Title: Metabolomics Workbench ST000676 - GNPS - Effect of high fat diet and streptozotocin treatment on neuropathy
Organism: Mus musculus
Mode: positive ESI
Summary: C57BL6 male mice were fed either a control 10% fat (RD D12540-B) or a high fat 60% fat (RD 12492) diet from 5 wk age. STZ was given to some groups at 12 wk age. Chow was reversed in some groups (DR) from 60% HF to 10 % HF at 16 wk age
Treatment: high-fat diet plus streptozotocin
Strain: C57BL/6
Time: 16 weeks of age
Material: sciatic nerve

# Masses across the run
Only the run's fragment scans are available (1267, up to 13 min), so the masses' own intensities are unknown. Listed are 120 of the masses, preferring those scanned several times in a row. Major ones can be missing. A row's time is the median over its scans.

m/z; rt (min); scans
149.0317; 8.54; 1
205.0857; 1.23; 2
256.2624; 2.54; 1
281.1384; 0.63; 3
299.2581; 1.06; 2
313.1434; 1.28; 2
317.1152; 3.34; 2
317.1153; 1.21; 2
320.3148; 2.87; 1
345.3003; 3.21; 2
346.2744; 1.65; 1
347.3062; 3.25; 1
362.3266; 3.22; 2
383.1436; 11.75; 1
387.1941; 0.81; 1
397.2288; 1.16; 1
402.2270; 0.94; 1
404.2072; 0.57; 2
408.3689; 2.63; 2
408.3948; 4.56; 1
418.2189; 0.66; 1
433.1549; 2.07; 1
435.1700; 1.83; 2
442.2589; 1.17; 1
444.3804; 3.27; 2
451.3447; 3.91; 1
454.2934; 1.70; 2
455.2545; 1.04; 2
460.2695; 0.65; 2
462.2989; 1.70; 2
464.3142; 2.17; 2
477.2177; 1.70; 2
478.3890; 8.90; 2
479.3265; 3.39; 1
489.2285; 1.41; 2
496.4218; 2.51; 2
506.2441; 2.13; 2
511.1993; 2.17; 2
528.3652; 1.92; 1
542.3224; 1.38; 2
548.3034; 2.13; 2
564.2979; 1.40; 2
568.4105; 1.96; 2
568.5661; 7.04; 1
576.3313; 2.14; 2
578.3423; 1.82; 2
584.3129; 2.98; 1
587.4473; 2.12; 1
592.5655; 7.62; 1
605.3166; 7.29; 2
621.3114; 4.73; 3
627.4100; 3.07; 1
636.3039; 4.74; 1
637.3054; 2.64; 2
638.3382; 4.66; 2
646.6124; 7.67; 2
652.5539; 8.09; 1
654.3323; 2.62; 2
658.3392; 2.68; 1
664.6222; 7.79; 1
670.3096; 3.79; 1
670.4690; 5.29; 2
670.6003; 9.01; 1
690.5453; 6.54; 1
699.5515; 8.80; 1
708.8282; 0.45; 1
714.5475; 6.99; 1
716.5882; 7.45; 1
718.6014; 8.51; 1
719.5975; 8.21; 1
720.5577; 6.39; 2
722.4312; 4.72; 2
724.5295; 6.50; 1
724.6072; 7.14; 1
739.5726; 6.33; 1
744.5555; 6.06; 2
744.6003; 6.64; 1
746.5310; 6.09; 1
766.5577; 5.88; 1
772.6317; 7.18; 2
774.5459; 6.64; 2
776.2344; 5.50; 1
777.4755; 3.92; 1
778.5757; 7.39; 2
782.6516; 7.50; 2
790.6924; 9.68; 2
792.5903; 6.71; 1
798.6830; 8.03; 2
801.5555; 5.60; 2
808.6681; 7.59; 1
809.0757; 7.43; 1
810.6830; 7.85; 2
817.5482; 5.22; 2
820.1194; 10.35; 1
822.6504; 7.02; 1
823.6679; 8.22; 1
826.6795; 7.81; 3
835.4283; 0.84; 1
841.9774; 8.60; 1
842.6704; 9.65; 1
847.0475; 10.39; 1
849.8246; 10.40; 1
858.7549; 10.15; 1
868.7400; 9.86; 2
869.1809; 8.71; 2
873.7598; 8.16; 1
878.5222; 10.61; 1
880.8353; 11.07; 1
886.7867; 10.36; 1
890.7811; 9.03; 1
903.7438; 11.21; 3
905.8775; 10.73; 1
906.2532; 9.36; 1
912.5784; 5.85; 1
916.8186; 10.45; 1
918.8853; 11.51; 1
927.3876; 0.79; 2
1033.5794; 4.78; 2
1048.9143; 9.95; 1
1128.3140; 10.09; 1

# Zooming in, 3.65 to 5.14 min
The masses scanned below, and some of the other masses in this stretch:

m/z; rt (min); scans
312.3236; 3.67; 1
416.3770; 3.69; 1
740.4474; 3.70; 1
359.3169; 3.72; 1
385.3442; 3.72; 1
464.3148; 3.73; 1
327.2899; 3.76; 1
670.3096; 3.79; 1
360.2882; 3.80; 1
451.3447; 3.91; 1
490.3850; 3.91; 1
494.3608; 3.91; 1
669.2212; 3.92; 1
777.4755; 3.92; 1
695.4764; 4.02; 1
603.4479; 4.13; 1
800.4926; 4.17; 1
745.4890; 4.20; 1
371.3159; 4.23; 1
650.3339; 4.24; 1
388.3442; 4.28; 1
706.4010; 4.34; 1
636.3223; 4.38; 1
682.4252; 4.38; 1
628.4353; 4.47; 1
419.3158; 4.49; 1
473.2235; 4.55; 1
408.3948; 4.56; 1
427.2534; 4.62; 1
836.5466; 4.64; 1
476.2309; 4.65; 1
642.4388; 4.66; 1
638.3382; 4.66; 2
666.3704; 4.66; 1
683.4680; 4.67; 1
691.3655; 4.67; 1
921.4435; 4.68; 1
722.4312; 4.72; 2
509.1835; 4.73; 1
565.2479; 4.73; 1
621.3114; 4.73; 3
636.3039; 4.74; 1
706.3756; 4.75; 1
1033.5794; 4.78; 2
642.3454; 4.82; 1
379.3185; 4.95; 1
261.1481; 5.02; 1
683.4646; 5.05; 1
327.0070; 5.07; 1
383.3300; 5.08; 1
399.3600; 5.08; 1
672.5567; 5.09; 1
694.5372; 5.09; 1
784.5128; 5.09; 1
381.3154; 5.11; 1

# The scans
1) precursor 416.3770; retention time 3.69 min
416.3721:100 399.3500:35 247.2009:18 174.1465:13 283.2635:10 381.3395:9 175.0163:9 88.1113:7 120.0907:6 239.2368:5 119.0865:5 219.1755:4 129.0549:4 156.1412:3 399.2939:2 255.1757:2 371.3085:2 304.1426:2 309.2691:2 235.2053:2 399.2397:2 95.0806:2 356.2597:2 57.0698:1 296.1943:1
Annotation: Tentative composition C24H50NO4+. A better scan would help confirm this.

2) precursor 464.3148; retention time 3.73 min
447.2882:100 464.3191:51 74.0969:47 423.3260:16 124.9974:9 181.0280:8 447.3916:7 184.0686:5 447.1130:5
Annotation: Tentatively the lipid LPE O-18:2 (C23H46NO6P, [M+H]+). This spectrum alone may not be enough to confirm it. Confidence 0.52.
Peak formulas, by exact mass:
74.0969: C4H12N+
447.2882: C23H44O6P+ (NH3 lost)

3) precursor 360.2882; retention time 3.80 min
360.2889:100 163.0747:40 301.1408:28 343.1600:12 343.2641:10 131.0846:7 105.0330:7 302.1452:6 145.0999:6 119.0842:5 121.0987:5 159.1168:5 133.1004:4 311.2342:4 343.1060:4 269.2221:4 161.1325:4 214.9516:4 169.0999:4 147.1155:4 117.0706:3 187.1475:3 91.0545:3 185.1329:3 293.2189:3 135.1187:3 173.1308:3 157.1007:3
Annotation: Tentative composition C23H38NO2+. A better scan would help confirm this.

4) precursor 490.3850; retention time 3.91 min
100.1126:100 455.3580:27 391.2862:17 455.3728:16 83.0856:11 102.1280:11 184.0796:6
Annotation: Fragments with one fitting formula: 102.1280 C6H16N+, 100.1126 C6H14N+, 83.0856 C6H11+.

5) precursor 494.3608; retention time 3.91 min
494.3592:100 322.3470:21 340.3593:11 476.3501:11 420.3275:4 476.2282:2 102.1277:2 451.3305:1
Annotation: Likely the lipid LPE O-20:1 (C25H52NO6P, [M+H]+). A better scan would help confirm this. Confidence 0.83.
Peak formulas, by exact mass:
102.1277: C6H16N+
322.3470: C22H44N+
476.3501: C25H51NO5P+ (H2O lost)
494.3592: C25H53NO6P+ (precursor)

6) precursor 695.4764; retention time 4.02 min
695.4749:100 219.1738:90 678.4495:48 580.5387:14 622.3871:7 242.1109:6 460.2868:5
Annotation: Tentative composition C40H63N4O6+. Confidence 0.67.
Peak formulas, by exact mass:
219.1738: C15H23O+
460.2868: C30H38NO3+
622.3871: C36H52N3O6+ (C4H11N lost)
678.4495: C40H60N3O6+ (NH3 lost)
695.4749: C40H63N4O6+ (precursor)

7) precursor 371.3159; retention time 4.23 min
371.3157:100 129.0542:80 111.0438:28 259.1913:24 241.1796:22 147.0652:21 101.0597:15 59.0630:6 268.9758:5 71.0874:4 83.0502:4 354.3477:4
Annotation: [M+H]+ of Di(2-ethylhexyl) adipate (C22H42O4); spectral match. CCCCC(CC)COC(=O)CCCCC(=O)OCC(CC)CCCC. (Fatty Acyls).
Peak formulas, by exact mass:
101.0597: C5H9O2+
111.0438: C6H7O2+
129.0542: C6H9O3+
147.0652: C6H11O4+
241.1796: C14H25O3+ (*C(=O)CCCCC(=O)OCC(CC)CCCC)
259.1913: C14H27O4+ (*OC(=O)CCCCC(=O)OCC(CC)CCCC)
371.3157: C22H43O4+ (precursor)

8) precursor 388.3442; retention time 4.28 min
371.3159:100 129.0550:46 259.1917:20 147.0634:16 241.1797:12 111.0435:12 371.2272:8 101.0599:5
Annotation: Elutes with scan 7, and together they fit one molecule, C22H42O4, as [M+H]+ there and [M+NH4]+ here. Likely Di(2-ethylhexyl) adipate, CCCCC(CC)COC(=O)CCCCC(=O)OCC(CC)CCCC (C22H42O4, [M+NH4]+). Confidence 0.85. Likely class: Fatty Acyls.
Candidates for C22H42O4 [M+NH4]+, with the chance of each:
Di(2-ethylhexyl) adipate, CCCCC(CC)COC(=O)CCCCC(=O)OCC(CC)CCCC (85%)
Dioctyl adipate, CCCCCCCCOC(=O)CCCCC(=O)OCCCCCCCC (7%)
other (8%)
Peak formulas, by exact mass:
101.0599: C5H9O2+
111.0435: C6H7O2+
129.0550: C6H9O3+
259.1917: C14H27O4+ (*OC(=O)CCCCC(=O)OCC(CC)CCCC)
371.3159: C22H43O4+ (NH3 lost)

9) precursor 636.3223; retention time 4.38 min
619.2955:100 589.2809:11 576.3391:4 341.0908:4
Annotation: Neutral losses: NH3 to 619.2955. Tentative formulas, best first: C42H42N3O3+, score 0.13.

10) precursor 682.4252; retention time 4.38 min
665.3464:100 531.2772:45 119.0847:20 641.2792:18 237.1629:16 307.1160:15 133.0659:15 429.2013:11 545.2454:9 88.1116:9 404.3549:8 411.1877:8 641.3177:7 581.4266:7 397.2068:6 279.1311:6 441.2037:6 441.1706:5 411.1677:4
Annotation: Fragments with one fitting formula: 119.0847 C9H11+, 88.1116 C5H14N+.

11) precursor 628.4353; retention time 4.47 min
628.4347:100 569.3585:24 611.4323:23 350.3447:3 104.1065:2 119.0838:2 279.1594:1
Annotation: Likely the lipid LPC 24:1 (C32H64NO7P, [M+Na]+).

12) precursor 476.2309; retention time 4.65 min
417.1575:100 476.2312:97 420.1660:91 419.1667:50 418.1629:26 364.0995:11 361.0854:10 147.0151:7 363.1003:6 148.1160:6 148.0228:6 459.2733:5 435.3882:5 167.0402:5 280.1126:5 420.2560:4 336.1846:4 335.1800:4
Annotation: Neutral losses: C4H8 to 420.1660, C3H9N to 417.1575.

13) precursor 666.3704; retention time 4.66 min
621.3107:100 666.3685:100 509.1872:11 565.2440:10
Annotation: Neutral losses: C2H7N to 621.3107. Tentative formulas, best first: C35H58NO7P2+, score 0.11.

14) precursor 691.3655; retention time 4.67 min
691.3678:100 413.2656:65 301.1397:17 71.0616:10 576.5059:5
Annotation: Tentative formulas, best first: C35H56NaO12+, score 0.12.

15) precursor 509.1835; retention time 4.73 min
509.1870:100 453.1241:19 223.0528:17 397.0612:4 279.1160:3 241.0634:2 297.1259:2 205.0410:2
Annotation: Likely metal adduct ion. Confidence 0.66.

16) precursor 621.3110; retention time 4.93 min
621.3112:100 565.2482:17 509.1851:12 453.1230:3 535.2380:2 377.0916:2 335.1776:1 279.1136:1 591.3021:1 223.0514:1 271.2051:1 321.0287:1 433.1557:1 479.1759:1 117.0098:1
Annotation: Neutral losses: C4H8 to 565.2482. Tentative formulas, best first: C33H51O7P2+, score 0.08.

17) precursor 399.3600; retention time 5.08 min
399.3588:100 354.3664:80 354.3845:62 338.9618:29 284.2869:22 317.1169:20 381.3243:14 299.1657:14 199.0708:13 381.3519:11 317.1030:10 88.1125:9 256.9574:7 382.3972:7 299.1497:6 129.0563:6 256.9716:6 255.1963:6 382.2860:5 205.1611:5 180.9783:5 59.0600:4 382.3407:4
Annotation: Tentative composition C28H47O+. A better scan would help confirm this.

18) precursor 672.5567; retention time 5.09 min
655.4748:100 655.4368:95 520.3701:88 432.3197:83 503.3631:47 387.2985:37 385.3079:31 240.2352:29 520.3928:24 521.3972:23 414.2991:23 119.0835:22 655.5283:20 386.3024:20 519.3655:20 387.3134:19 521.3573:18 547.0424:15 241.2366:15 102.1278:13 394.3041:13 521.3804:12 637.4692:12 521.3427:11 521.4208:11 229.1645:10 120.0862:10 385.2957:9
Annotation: Neutral losses: NH3 to 655.5283. Fragments with one fitting formula: 102.1278 C6H16N+.

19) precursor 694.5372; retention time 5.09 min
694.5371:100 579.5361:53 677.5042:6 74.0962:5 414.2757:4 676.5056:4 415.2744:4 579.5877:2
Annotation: Composition C37H77NO8P+; not identified further.

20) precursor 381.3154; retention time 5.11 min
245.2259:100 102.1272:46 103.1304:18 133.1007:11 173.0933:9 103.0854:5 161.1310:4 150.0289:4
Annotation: Fragments with one fitting formula: 133.1007 C10H13+, 102.1272 C6H16N+.

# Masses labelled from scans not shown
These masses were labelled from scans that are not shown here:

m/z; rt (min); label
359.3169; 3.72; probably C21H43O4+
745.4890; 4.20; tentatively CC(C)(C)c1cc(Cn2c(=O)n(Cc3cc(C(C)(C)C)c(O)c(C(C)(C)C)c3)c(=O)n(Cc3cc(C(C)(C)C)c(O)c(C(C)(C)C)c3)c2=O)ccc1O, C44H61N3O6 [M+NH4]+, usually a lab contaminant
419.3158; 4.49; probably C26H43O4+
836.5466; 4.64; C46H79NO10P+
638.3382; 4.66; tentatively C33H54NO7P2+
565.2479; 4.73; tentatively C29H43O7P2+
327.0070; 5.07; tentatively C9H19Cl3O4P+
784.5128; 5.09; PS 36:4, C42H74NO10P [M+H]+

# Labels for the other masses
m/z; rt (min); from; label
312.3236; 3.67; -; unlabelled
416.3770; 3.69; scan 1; tentatively C24H50NO4+
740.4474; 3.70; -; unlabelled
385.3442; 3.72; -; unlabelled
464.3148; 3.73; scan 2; tentatively LPE O-18:2, C23H46NO6P [M+H]+
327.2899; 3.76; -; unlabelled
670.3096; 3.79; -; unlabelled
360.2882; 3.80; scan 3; tentatively C23H38NO2+
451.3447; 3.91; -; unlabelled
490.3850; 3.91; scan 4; unlabelled
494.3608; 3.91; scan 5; likely LPE O-20:1, C25H52NO6P [M+H]+
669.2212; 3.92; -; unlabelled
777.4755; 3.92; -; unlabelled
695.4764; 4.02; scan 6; tentatively C40H63N4O6+
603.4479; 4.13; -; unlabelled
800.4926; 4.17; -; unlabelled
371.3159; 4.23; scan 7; putatively Di(2-ethylhexyl) adipate, C22H42O4 [M+H]+, usually a lab contaminant
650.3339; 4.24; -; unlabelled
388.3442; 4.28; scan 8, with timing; probably [M+NH4]+ of the molecule that gives 371.3159 (putatively Di(2-ethylhexyl) adipate), usually a lab contaminant
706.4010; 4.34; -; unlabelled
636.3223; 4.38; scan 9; unlabelled
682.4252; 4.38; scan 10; unlabelled
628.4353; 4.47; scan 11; likely LPC 24:1, C32H64NO7P [M+Na]+
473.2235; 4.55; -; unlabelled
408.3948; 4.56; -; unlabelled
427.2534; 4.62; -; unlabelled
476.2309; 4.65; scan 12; unlabelled
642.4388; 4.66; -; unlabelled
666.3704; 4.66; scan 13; unlabelled
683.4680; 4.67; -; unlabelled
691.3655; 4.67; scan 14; unlabelled
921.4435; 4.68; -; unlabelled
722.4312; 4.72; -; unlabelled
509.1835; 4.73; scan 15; probably a metal adduct ion
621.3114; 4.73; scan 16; unlabelled
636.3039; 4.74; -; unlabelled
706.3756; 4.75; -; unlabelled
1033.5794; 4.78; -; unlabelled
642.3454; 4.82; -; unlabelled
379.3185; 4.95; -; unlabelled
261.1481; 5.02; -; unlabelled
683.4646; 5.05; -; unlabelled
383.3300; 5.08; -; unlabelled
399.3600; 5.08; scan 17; tentatively C28H47O+
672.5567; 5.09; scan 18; unlabelled
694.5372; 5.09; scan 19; probably C37H77NO8P+
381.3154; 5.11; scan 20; unlabelled

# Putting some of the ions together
- At 4.23 min, 2 masses probably come from one molecule, putatively Di(2-ethylhexyl) adipate (C22H42O4), usually a lab contaminant: 371.3159 [M+H]+ and 388.3442 [M+NH4]+.